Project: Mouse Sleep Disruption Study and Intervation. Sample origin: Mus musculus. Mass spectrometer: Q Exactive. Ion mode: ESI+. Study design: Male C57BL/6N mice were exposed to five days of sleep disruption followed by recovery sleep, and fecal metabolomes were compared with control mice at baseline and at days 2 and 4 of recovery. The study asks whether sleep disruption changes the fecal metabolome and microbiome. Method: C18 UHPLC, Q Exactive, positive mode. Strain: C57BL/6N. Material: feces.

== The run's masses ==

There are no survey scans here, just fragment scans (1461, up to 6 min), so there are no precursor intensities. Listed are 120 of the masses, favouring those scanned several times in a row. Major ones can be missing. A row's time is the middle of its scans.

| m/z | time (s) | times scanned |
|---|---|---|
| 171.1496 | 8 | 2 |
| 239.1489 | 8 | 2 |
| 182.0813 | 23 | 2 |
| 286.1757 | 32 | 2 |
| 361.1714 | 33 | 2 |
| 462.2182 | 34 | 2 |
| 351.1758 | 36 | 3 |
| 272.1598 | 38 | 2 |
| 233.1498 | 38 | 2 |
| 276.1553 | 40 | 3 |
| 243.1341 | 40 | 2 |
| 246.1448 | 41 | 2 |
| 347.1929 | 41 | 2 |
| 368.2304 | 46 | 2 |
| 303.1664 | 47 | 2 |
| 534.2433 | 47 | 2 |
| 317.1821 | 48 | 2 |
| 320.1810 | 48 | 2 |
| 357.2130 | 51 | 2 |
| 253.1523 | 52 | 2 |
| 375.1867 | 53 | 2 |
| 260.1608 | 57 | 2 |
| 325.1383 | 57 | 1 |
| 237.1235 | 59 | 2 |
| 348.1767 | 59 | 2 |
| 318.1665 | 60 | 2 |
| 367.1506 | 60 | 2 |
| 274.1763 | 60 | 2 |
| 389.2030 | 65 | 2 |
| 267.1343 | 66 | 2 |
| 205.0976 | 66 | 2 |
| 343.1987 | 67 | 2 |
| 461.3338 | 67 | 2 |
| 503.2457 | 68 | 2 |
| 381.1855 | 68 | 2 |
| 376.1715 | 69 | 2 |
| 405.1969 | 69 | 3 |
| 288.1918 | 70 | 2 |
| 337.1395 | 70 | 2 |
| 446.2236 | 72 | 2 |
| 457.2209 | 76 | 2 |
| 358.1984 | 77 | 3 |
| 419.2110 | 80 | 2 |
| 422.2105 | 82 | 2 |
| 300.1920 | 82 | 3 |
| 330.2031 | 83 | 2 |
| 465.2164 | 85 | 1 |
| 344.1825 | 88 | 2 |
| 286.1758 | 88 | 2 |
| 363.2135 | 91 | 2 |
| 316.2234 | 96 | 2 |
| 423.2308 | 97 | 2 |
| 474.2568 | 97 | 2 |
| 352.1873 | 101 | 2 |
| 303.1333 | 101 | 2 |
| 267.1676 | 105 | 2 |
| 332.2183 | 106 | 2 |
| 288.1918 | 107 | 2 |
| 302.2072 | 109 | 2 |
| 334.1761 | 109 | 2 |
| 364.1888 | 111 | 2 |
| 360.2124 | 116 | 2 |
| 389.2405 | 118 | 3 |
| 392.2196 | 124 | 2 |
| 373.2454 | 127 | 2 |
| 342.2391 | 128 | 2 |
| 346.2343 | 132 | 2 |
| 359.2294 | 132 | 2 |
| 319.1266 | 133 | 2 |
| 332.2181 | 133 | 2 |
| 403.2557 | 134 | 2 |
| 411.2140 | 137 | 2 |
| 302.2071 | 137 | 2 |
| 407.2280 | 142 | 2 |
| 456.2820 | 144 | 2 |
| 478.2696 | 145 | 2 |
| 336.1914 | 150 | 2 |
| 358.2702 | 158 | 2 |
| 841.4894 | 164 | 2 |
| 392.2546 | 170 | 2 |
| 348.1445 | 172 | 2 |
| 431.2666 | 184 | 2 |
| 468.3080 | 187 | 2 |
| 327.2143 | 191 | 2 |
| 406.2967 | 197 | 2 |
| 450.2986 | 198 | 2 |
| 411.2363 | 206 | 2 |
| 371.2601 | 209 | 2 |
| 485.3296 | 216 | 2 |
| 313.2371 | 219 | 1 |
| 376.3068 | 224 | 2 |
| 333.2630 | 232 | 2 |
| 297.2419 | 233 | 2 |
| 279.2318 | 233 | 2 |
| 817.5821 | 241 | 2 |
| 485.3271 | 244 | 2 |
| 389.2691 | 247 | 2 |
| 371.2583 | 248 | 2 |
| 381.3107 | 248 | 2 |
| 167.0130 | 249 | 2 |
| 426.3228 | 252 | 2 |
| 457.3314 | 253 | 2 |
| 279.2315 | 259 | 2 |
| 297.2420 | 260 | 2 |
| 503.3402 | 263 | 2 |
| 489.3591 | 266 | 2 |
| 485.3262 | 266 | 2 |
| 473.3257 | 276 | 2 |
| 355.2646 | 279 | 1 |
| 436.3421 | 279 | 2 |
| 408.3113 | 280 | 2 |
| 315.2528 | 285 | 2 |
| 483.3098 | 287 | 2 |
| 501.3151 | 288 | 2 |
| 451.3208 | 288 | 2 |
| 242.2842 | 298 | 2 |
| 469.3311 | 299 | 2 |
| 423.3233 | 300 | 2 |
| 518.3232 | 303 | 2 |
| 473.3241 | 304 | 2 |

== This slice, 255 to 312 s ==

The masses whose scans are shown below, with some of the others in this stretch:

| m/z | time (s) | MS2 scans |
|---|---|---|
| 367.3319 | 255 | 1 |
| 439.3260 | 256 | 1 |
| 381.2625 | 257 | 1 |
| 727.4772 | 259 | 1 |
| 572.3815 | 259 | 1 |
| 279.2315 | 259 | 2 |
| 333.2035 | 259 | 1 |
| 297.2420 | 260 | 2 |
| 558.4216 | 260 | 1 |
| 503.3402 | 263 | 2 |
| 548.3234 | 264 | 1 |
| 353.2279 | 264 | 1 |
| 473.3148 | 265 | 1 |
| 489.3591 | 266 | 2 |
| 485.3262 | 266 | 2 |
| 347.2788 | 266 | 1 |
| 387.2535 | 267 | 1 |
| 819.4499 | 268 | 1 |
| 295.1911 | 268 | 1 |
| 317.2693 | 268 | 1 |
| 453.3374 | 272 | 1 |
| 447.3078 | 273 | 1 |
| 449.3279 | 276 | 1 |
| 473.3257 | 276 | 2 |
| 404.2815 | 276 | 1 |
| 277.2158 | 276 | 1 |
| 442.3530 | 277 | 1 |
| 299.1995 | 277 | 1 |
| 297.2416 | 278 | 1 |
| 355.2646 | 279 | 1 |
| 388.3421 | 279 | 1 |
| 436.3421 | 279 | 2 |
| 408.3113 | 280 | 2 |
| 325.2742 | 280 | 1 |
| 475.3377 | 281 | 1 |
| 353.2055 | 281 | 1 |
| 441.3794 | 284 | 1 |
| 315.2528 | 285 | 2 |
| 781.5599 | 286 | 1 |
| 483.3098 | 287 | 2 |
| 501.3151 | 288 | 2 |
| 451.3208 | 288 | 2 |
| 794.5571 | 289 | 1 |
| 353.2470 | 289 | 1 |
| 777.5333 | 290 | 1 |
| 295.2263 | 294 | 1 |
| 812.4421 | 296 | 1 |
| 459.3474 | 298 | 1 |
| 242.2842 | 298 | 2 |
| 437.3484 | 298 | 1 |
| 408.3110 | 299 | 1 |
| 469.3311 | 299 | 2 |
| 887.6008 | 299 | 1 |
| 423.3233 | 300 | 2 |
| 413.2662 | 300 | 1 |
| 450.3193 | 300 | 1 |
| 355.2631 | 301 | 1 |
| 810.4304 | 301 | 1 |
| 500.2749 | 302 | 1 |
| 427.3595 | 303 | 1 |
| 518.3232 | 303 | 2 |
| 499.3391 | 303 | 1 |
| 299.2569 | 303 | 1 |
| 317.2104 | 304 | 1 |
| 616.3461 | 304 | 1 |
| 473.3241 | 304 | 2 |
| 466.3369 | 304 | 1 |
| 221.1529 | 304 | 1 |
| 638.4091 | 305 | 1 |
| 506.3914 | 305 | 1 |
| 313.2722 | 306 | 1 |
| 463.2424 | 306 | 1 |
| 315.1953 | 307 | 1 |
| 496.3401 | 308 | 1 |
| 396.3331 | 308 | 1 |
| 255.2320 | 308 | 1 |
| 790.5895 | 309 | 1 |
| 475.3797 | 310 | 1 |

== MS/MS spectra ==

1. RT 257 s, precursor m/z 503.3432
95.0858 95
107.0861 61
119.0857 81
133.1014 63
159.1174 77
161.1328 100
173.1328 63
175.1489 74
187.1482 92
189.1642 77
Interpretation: By mass alone: 173.1328 C13H17+, 161.1328 C12H17+, 159.1174 C12H15+, 133.1014 C10H13+, 119.0857 C9H11+, 107.0861 C8H11+, 95.0858 C7H11+. No confident formula. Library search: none.

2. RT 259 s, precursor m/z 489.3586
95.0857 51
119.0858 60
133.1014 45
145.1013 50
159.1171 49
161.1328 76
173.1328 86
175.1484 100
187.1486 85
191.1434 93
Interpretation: C30H49O5+; most likely C30H48O5 as [M+H]+. No structure assigned. Estimated probability 0.93. Class: Prenol lipids.
Assigned peaks:
- m/z 95.0857 C7H11+
- m/z 119.0858 C9H11+
- m/z 133.1014 C10H13+
- m/z 145.1013 C11H13+
- m/z 159.1171 C12H15+
- m/z 161.1328 C12H17+
- m/z 173.1328 C13H17+
- m/z 175.1484 C13H19+
- m/z 187.1486 C14H19+
- m/z 191.1434 C13H19O+

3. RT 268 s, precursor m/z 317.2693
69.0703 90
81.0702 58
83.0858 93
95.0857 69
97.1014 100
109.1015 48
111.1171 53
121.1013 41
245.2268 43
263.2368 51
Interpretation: C18H37O4+; most likely C18H36O4 as [M+H]+. No structure assigned. Estimated probability 0.97. Class: Fatty Acyls.
Assigned peaks:
- m/z 69.0703 C5H9+
- m/z 81.0702 C6H9+
- m/z 83.0858 C6H11+
- m/z 95.0857 C7H11+
- m/z 97.1014 C7H13+
- m/z 109.1015 C8H13+
- m/z 111.1171 C8H15+
- m/z 121.1013 C9H13+
- m/z 245.2268 C18H29+
- m/z 263.2368 C18H31O+ (loss of 3 H2O)

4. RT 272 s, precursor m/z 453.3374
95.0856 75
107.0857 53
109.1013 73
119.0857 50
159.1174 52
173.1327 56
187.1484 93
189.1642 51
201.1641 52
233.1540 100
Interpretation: Composition C30H45O3+; not identified further. Estimated probability 1.00.
Assigned peaks:
- m/z 95.0856 C7H11+
- m/z 107.0857 C8H11+
- m/z 109.1013 C8H13+
- m/z 119.0857 C9H11+
- m/z 159.1174 C12H15+
- m/z 173.1327 C13H17+
- m/z 187.1484 C14H19+
- m/z 189.1642 C14H21+
- m/z 201.1641 C15H21+
- m/z 233.1540 C15H21O2+

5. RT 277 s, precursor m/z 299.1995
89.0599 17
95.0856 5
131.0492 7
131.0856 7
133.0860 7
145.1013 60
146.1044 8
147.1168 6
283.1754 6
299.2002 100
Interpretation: Composition C18H28NaO2+; not identified further. This ion alone may not settle the call. Estimated probability 0.93.
Assigned peaks:
- m/z 95.0856 C7H11+
- m/z 131.0492 C9H7O+
- m/z 131.0856 C10H11+
- m/z 145.1013 C11H13+
- m/z 147.1168 C11H15+
- m/z 299.2002 precursor

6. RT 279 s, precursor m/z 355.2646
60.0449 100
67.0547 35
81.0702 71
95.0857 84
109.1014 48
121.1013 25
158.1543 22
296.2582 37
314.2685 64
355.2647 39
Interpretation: Ion formula probably C24H35O2+. Estimated probability 0.72.
Assigned peaks:
- m/z 67.0547 C5H7+
- m/z 81.0702 C6H9+
- m/z 95.0857 C7H11+
- m/z 109.1014 C8H13+
- m/z 121.1013 C9H13+
- m/z 355.2647 precursor

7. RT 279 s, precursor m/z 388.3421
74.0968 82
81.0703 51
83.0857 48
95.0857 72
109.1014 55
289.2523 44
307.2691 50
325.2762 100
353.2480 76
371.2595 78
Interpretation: Composition C22H46NO4+; not identified further. Estimated probability 0.91.
Assigned peaks:
- m/z 81.0703 C6H9+
- m/z 83.0857 C6H11+
- m/z 95.0857 C7H11+
- m/z 109.1014 C8H13+
- m/z 289.2523 C20H33O+
- m/z 325.2762 C20H37O3+

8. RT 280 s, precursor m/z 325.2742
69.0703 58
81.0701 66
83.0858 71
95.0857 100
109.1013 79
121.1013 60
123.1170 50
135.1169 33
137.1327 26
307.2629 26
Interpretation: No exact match. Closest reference: FA 16:1 ([M+H]+ 255.2319), shifted by +70.0419 (+C4H6O). That gives C20H36O3 ([M+H]+). The link is tentative.
Assigned peaks:
- m/z 69.0703 C5H9+
- m/z 81.0701 C6H9+
- m/z 83.0858 C6H11+
- m/z 95.0857 C7H11+
- m/z 109.1013 C8H13+
- m/z 121.1013 C9H13+
- m/z 123.1170 C9H15+
- m/z 135.1169 C10H15+
- m/z 137.1327 C10H17+
- m/z 307.2629 C20H35O2+ (loss of H2O)

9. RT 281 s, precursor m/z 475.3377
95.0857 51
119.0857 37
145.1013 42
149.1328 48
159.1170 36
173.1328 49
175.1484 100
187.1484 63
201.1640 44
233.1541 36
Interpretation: C29H47O5+; most likely C29H46O5 as [M+H]+. No structure assigned. Estimated probability 0.93. Class: Prenol lipids.
Assigned peaks:
- m/z 95.0857 C7H11+
- m/z 119.0857 C9H11+
- m/z 145.1013 C11H13+
- m/z 149.1328 C11H17+
- m/z 159.1170 C12H15+
- m/z 173.1328 C13H17+
- m/z 175.1484 C13H19+
- m/z 187.1484 C14H19+
- m/z 201.1640 C15H21+
- m/z 233.1541 C15H21O2+

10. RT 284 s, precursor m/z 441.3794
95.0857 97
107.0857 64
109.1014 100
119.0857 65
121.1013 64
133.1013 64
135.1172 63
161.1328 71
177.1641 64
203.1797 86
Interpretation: Tentative formulas, best first: C24H49N4O3+ 0.80. Top candidate: [M+H]+ of C24H48N4O3. Assuming C24H49N4O3+: assigned ions: 203.1797 C15H23+, 177.1641 C13H21+, 161.1328 C12H17+, 135.1172 C10H15+, 133.1013 C10H13+, 121.1013 C9H13+, 119.0857 C9H11+, 109.1014 C8H13+, 107.0857 C8H11+, 95.0857 C7H11+. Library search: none.

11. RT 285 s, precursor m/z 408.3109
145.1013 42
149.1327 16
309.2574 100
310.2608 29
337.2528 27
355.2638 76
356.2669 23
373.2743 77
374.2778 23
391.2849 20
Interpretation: Level 3: C24H38O4 | [M+NH4]+ | 12-Ketolithocholic acid or isomer | CC(CCC(=O)O)C1CCC2C3CCC4CC(O)CCC4(C)C3CC(=O)C12C. Compound class: Lipids and lipid-like molecules / Steroids and steroid derivatives.
Assigned peaks:
- m/z 145.1013 C11H13+
- m/z 149.1327 C11H17+
- m/z 309.2574 C23H33+
- m/z 337.2528 C24H33O+
- m/z 355.2638 C24H35O2+ (loss of 2 H2O + NH3)
- m/z 373.2743 C24H37O3+ (loss of H2O + NH3)
- m/z 391.2849 C24H39O4+ (loss of NH3)

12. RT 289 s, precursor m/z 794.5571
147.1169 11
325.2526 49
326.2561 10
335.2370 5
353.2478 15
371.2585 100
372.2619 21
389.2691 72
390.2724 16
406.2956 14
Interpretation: Composition C48H76NO8+; not identified further. This ion alone may not settle the call. Estimated probability 0.94.
Assigned peaks:
- m/z 147.1169 C11H15+
- m/z 325.2526 C23H33O+
- m/z 335.2370 C24H31O+
- m/z 353.2478 C24H33O2+
- m/z 371.2585 C24H35O3+
- m/z 389.2691 C24H37O4+
- m/z 406.2956 C24H40NO4+

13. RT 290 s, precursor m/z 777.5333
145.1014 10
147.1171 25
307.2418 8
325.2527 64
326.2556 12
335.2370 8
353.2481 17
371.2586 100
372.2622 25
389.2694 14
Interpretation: Composition C48H73O8+; not identified further. Estimated probability 1.00. Class: Steroids and steroid derivatives.
Assigned peaks:
- m/z 145.1014 C11H13+
- m/z 147.1171 C11H15+
- m/z 307.2418 C23H31+
- m/z 325.2527 C23H33O+
- m/z 335.2370 C24H31O+
- m/z 353.2481 C24H33O2+
- m/z 371.2586 C24H35O3+
- m/z 389.2694 C24H37O4+

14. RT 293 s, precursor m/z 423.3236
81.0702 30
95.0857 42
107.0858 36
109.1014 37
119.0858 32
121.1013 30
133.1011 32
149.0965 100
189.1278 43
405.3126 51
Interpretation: Neutral losses: H2O to 405.3126. Tentative formulas, best first: C24H43N2O4+ 0.81. Top candidate: [M+H]+ of C24H42N2O4. Assuming C24H43N2O4+: fragments: 405.3126 C24H41N2O3+, 189.1278 C13H17O+, 149.0965 C10H13O+, 133.1011 C10H13+, 121.1013 C9H13+, 119.0858 C9H11+, 109.1014 C8H13+, 107.0858 C8H11+, 95.0857 C7H11+, 81.0702 C6H9+. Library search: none.

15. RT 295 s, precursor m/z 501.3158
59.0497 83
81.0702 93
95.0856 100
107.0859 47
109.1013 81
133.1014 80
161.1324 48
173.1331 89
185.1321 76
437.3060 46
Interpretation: By mass alone: 173.1331 C13H17+, 161.1324 C12H17+, 133.1014 C10H13+, 109.1013 C8H13+, 107.0859 C8H11+, 95.0856 C7H11+, 81.0702 C6H9+, 59.0497 C3H7O+. Tentative formulas, best first: C25H45N2O8+ 0.12. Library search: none.

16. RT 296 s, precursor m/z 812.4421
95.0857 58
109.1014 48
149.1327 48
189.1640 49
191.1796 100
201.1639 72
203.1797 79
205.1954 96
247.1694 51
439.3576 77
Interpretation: C41H66NO15+; most likely C41H62O15 as [M+NH4]+. No structure assigned. Estimated probability 0.93. Class: Prenol lipids.
Ranked candidates for C41H62O15 [M+NH4]+:
- Betavulgaroside IV, CC1(C)CCC2(C(=O)O)CCC3(C)C(=CCC4C5(C)CCC(OC6OC(C(=O)O)C(O)C(OC(OCC(=O)O)C(O)C(=O)O)C6O)C(C)(C)C5CCC43C)C2C1: 43%
- CC1C(OC2OC(C(=O)O)C(O)C(O)C2OC2OC(C(=O)O)C(O)C(O)C2O)CCC2(C)C1CCC1(C)C2CC=C2C3CC(C)(C(=O)O)CCC3(C)CCC21C: 7%
- none of these: 50%
Assigned peaks:
- m/z 95.0857 C7H11+
- m/z 109.1014 C8H13+
- m/z 149.1327 C11H17+
- m/z 189.1640 C14H21+
- m/z 191.1796 C14H23+
- m/z 201.1639 C15H21+
- m/z 203.1797 C15H23+
- m/z 205.1954 C15H25+
- m/z 247.1694 C16H23O2+
- m/z 439.3576 C30H47O2+

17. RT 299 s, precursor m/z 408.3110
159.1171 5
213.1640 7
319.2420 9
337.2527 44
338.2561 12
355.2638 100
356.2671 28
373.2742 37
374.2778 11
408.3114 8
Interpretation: Tentatively 7alpha-hydroxy-3-oxo-5beta-cholan-24-oate, CC(CCC(=O)O)C1CCC2C3C(O)CC4CC(=O)CCC4(C)C3CCC12C or a related isomer (C24H38O4, [M+NH4]+). Estimated probability 0.68. Class: Steroids and steroid derivatives.
Ranked candidates for C24H38O4 [M+NH4]+:
- 7alpha-hydroxy-3-oxo-5beta-cholan-24-oate, CC(CCC(=O)O)C1CCC2C3C(O)CC4CC(=O)CCC4(C)C3CCC12C: 41%
- 12alpha-hydroxy-3-oxo-5beta-cholan-24-oate, CC(CCC(=O)O)C1CCC2C3CCC4CC(=O)CCC4(C)C3CC(O)C12C: 24%
- 3beta-Hydroxy-11-oxo-5beta-cholan-24-oic Acid, CC(CCC(=O)O)C1CCC2C3CCC4CC(O)CCC4(C)C3C(=O)CC12C: 6%
- CC(CCC(=O)O)C1CCC2C3CC(=O)C4CC(O)CCC4(C)C3CCC12C: 5%
- none of these: 24%
Assigned peaks:
- m/z 159.1171 C12H15+
- m/z 213.1640 C16H21+
- m/z 319.2420 C24H31+
- m/z 337.2527 C24H33O+
- m/z 355.2638 C24H35O2+ (loss of 2 H2O + NH3)
- m/z 373.2742 C24H37O3+ (loss of H2O + NH3)
- m/z 408.3114 precursor

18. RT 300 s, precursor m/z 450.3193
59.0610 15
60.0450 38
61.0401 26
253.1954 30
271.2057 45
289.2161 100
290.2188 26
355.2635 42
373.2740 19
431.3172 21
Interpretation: Ion formula probably C26H44NO5+. Estimated probability 0.60.
Assigned peaks:
- m/z 60.0450 C2H6NO+
- m/z 271.2057 C19H27O+
- m/z 289.2161 C19H29O2+
- m/z 355.2635 C24H35O2+
- m/z 373.2740 C24H37O3+ (loss of C2H7NO2)

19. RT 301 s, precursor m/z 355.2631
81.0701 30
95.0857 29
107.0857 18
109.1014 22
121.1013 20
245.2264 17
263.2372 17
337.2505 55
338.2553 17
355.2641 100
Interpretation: Elutes with scan 17, and together they fit one molecule, C24H38O4, as [M+NH4]+ there and [M+H-2H2O]+ here. The ion is then C24H35O2+.
Assigned peaks:
- m/z 81.0701 C6H9+
- m/z 95.0857 C7H11+
- m/z 107.0857 C8H11+
- m/z 109.1014 C8H13+
- m/z 121.1013 C9H13+
- m/z 245.2264 C18H29+
- m/z 263.2372 C18H31O+ (loss of C6H4O)
- m/z 355.2641 precursor

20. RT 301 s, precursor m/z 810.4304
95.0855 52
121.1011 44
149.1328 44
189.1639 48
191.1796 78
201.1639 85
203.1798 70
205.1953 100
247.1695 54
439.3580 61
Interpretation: C41H64NO15+; most likely C41H60O15 as [M+NH4]+. No structure assigned. Estimated probability 0.70.
Ranked candidates for C41H60O15 [M+NH4]+:
- Betavulgaroside II, CC1(C)CCC2(C(=O)O)CCC3(C)C(=CCC4C5(C)CCC(OC6OC(C(=O)O)C7OC(O)(C(=O)O)C(OCC(=O)O)OC7C6O)C(C)(C)C5CCC43C)C2C1: 19%
- CC1(C)CCC2(C(=O)OC3OC(C(=O)O)C(O)C(O)C3O)CCC3(C)C(=CCC4C5(C)CCC(OC6OC(C(=O)O)C(=O)OC6O)C(C)(C)C5CCC43C)C2C1 (in silico): 4%
- none of these: 77%
Assigned peaks:
- m/z 95.0855 C7H11+
- m/z 121.1011 C9H13+
- m/z 149.1328 C11H17+
- m/z 189.1639 C14H21+
- m/z 191.1796 C14H23+
- m/z 201.1639 C15H21+
- m/z 203.1798 C15H23+
- m/z 205.1953 C15H25+
- m/z 247.1695 C16H23O2+
- m/z 439.3580 C30H47O2+

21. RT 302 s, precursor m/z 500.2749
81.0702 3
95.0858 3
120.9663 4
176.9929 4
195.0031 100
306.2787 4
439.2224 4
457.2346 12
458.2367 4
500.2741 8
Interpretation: C23H44NNaO7P+; most likely C23H44NO7P as [M+Na]+. No structure assigned. Estimated probability 0.97. Class: Glycerophospholipids.
Ranked candidates for C23H44NO7P [M+Na]+:
- GP-NAE 18:2, CCCCCC=CCC=CCCCCCCCC(=O)NCCOP(=O)(O)OCC(O)CO: 24%
- none of these: 76%
Assigned peaks:
- m/z 195.0031 C3H9NaO6P+
- m/z 457.2346 C21H39NaO7P+ (loss of C2H5N)
- m/z 500.2741 precursor

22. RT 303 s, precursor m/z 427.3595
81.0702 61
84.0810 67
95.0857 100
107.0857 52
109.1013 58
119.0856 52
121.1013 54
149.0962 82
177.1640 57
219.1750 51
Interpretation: By mass alone: 121.1013 C9H13+, 119.0856 C9H11+, 109.1013 C8H13+, 107.0857 C8H11+, 95.0857 C7H11+, 84.0810 C5H10N+, 81.0702 C6H9+. Commonly read as 84.0810 (lysine or pipecolate immonium), though other structures fit. No confident formula. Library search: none.

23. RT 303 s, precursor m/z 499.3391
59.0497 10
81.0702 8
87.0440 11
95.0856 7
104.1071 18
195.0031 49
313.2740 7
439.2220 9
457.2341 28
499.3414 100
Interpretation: C29H48NaO5+; most likely C29H48O5 as [M+Na]+. No structure assigned.

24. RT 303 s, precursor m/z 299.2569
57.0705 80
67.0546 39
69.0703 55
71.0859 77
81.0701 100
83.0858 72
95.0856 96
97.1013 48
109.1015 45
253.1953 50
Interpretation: C18H35O3+; most likely C18H34O3 as [M+H]+. No structure assigned. Estimated probability 0.82. Class: Fatty Acyls.
Ranked candidates for C18H34O3 [M+H]+:
- 9-Oxooctadecanoic acid, CCCCCCCCCC(=O)CCCCCCCC(=O)O: 46%
- 10-Oxooctadecanoic acid, CCCCCCCCC(=O)CCCCCCCCC(=O)O: 5%
- FA 18:1+1O, CCCCCCCCC1OC1CCCCCCCC(=O)O: 4%
- none of these: 45%
Assigned peaks:
- m/z 57.0705 C4H9+
- m/z 67.0546 C5H7+
- m/z 69.0703 C5H9+
- m/z 71.0859 C5H11+
- m/z 81.0701 C6H9+
- m/z 83.0858 C6H11+
- m/z 95.0856 C7H11+
- m/z 97.1013 C7H13+
- m/z 109.1015 C8H13+

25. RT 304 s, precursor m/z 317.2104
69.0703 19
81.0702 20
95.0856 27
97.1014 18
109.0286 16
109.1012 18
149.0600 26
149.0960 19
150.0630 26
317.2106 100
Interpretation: C20H29O3+; most likely C20H28O3 as [M+H]+. No structure assigned. Estimated probability 0.82.
Ranked candidates for C20H28O3 [M+H]+:
- C=CC1(C)CC2CCC3C(C)(C(=O)O)CCCC3(C)C2=CC1=O: 7%
- C=C1CCC2C(C)(C(=O)O)CCCC2(C)C1CCc1ccoc1: 6%
- C=C1C(=O)C23CCC4C(C)(C(=O)O)CCCC4(C)C2CCC1C3: 5%
- CC(C)C1=CCC2C(=CCC3C(C)(C(=O)O)CCCC23C)C1=O: 5%
- none of these: 77%
Assigned peaks:
- m/z 69.0703 C5H9+
- m/z 81.0702 C6H9+
- m/z 95.0856 C7H11+
- m/z 97.1014 C7H13+
- m/z 109.0286 C6H5O2+
- m/z 109.1012 C8H13+
- m/z 149.0600 C9H9O2+
- m/z 149.0960 C10H13O+
- m/z 317.2106 precursor

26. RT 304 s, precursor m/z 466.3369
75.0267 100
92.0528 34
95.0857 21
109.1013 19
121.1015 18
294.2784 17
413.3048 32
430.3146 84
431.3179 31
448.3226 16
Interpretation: C27H48NO3S+; most likely C27H47NO3S as [M+H]+. No structure assigned. Estimated probability 0.83. Class: Steroids and steroid derivatives.
Ranked candidates for C27H47NO3S [M+H]+:
- CSCCNC(=O)CCC(C)C1CCC2C3CCC4CC(O)CCC4(C)C3CC(O)C12C: 16%
- CSCCNC(=O)CCC(C)C1CCC2C3C(O)CC4CC(O)CCC4(C)C3CCC12C: 11%
- CSCCNC(=O)CCC(C)C1CCC2C3CC(O)C4CC(O)CCC4(C)C3CCC12C (in silico): 3%
- none of these: 70%
Assigned peaks:
- m/z 75.0267 C3H7S+
- m/z 92.0528 C3H10NS+
- m/z 95.0857 C7H11+
- m/z 109.1013 C8H13+
- m/z 121.1015 C9H13+
- m/z 294.2784 C19H36NO+
- m/z 430.3146 C27H44NOS+ (loss of 2 H2O)
- m/z 448.3226 C27H46NO2S+ (loss of H2O)

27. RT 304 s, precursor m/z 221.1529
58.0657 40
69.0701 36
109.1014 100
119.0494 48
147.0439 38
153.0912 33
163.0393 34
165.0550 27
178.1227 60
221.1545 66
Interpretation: Composition C14H21O2+; not identified further. Estimated probability 1.00.
Assigned peaks:
- m/z 69.0701 C5H9+
- m/z 109.1014 C8H13+
- m/z 119.0494 C8H7O+
- m/z 153.0912 C9H13O2+ (loss of C5H8)
- m/z 221.1545 precursor

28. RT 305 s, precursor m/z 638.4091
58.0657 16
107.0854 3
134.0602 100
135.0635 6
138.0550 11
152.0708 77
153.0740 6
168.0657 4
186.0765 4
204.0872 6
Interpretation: Composition C38H56NO7+; not identified further. Estimated probability 0.98. Class: Prenol lipids.
Assigned peaks:
- m/z 58.0657 C3H8N+
- m/z 134.0602 C8H8NO+
- m/z 138.0550 C7H8NO2+
- m/z 152.0708 C8H10NO2+
- m/z 204.0872 C8H14NO5+

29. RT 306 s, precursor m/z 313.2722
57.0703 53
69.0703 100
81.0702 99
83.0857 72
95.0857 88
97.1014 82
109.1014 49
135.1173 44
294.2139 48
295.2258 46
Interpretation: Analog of FA 18:1; mass difference +30.0106, +CH2O. So [M+H]+ of C19H36O3. The scaffold is a hypothesis.
Assigned peaks:
- m/z 57.0703 C4H9+
- m/z 69.0703 C5H9+
- m/z 81.0702 C6H9+
- m/z 83.0857 C6H11+
- m/z 95.0857 C7H11+
- m/z 97.1014 C7H13+
- m/z 109.1014 C8H13+
- m/z 135.1173 C10H15+

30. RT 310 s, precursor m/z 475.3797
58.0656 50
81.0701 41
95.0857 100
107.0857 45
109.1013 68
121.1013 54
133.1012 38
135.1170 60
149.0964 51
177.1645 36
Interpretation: Composition C30H51O4+; not identified further. Estimated probability 1.00. Class: Prenol lipids.
Assigned peaks:
- m/z 81.0701 C6H9+
- m/z 95.0857 C7H11+
- m/z 107.0857 C8H11+
- m/z 109.1013 C8H13+
- m/z 121.1013 C9H13+
- m/z 133.1012 C10H13+
- m/z 135.1170 C10H15+
- m/z 149.0964 C10H13O+
- m/z 177.1645 C13H21+

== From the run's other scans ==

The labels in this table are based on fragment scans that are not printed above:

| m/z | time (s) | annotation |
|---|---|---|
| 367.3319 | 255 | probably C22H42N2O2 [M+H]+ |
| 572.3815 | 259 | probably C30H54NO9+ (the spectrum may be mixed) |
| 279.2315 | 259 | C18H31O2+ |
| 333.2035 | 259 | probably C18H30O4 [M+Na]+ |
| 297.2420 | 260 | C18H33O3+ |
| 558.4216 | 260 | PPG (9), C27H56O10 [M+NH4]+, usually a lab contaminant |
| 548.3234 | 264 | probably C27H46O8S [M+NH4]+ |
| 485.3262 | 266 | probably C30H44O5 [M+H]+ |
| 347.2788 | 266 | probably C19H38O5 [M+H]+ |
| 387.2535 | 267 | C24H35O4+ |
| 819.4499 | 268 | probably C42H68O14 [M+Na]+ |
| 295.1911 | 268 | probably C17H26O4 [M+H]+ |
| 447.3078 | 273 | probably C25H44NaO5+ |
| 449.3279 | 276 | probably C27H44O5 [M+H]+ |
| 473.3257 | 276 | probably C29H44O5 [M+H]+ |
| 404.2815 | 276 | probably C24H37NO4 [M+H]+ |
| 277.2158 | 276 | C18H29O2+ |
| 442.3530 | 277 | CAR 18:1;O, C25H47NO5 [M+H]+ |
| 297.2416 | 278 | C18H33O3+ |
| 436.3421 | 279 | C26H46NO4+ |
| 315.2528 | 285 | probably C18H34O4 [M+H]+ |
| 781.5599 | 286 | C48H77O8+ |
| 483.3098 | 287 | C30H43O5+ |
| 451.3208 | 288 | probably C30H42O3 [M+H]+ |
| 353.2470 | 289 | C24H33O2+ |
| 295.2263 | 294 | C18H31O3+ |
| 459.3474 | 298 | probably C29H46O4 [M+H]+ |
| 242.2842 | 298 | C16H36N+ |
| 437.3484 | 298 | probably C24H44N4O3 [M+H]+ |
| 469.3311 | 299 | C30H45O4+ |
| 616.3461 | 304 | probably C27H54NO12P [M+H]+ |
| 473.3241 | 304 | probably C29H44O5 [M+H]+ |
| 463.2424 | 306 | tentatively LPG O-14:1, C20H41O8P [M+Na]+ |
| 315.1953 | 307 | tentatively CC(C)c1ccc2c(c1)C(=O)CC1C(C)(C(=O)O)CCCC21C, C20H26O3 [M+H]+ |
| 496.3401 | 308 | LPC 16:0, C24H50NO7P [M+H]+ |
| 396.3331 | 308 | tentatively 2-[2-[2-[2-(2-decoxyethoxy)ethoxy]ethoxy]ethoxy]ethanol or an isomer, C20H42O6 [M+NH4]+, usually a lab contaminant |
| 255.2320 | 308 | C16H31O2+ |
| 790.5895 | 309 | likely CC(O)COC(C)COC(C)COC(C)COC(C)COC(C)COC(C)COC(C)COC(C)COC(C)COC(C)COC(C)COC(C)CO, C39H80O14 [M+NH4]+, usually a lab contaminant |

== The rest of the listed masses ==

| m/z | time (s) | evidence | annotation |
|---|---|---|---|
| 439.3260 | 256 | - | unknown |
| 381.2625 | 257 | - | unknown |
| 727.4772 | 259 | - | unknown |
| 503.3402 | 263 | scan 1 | unknown |
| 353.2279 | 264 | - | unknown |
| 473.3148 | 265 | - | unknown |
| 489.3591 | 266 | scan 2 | probably C30H48O5 [M+H]+ |
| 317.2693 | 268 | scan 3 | probably C18H36O4 [M+H]+ |
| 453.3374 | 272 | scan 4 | C30H45O3+ |
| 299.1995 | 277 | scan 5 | probably C18H28NaO2+ |
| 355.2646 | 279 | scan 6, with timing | probably [M+H-2H2O]+ of the molecule that gives 408.3113 (tentatively 12-Ketolithocholic acid or an isomer) |
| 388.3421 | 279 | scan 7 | C22H46NO4+ |
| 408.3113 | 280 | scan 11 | tentatively 12-Ketolithocholic acid or an isomer, C24H38O4 [M+NH4]+ |
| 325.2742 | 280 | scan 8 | probably C20H36O3 [M+H]+ |
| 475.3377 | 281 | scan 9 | probably C29H46O5 [M+H]+ |
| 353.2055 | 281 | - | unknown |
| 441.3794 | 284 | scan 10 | unknown |
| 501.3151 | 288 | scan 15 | unknown |
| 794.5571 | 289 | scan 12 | probably C48H76NO8+ |
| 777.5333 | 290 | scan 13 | C48H73O8+ |
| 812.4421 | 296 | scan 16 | probably C41H62O15 [M+NH4]+ |
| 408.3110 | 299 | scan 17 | tentatively 7alpha-hydroxy-3-oxo-5beta-cholan-24-oate or an isomer, C24H38O4 [M+NH4]+ |
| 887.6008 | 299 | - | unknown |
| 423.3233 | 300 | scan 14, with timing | probably [M+H-2H2O]+ of the molecule that gives 459.3474 (C29H46O4) |
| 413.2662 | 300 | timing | probably [M+Na]+ of the molecule that gives 408.3110 (tentatively 7alpha-hydroxy-3-oxo-5beta-cholan-24-oate or an isomer) |
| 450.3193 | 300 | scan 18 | tentatively C26H44NO5+ |
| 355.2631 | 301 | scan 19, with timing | probably [M+H-2H2O]+ of the molecule that gives 408.3110 (tentatively 7alpha-hydroxy-3-oxo-5beta-cholan-24-oate or an isomer) |
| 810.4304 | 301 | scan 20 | probably C41H60O15 [M+NH4]+ |
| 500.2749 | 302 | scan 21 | probably C23H44NO7P [M+Na]+ |
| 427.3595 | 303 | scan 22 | unknown |
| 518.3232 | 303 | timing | probably [M+Na]+ of the molecule that gives 496.3401 (LPC 16:0) |
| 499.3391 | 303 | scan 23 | probably C29H48O5 [M+Na]+ |
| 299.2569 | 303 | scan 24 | probably C18H34O3 [M+H]+ |
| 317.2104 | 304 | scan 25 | probably C20H28O3 [M+H]+ |
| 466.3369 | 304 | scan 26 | probably C27H47NO3S [M+H]+ |
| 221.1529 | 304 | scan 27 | C14H21O2+ |
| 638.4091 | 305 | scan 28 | C38H56NO7+ |
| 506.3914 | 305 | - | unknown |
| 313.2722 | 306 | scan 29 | probably C19H36O3 [M+H]+ |
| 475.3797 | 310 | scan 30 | C30H51O4+ |

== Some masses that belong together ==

- At 280 s, 2 masses probably come from one molecule, tentatively 12-Ketolithocholic acid or an isomer (C24H38O4): 408.3113 [M+NH4]+ and 355.2646 [M+H-2H2O]+.
- At 298 s, 2 masses probably come from one molecule, C29H46O4: 459.3474 [M+H]+ and 423.3233 [M+H-2H2O]+.
- At 299 s, 3 masses probably come from one molecule, tentatively 7alpha-hydroxy-3-oxo-5beta-cholan-24-oate or an isomer (C24H38O4): 408.3110 [M+NH4]+, 413.2662 [M+Na]+ and 355.2631 [M+H-2H2O]+.
- At 308 s, 2 masses probably come from one molecule, LPC 16:0 (C24H50NO7P): 496.3401 [M+H]+ and 518.3232 [M+Na]+.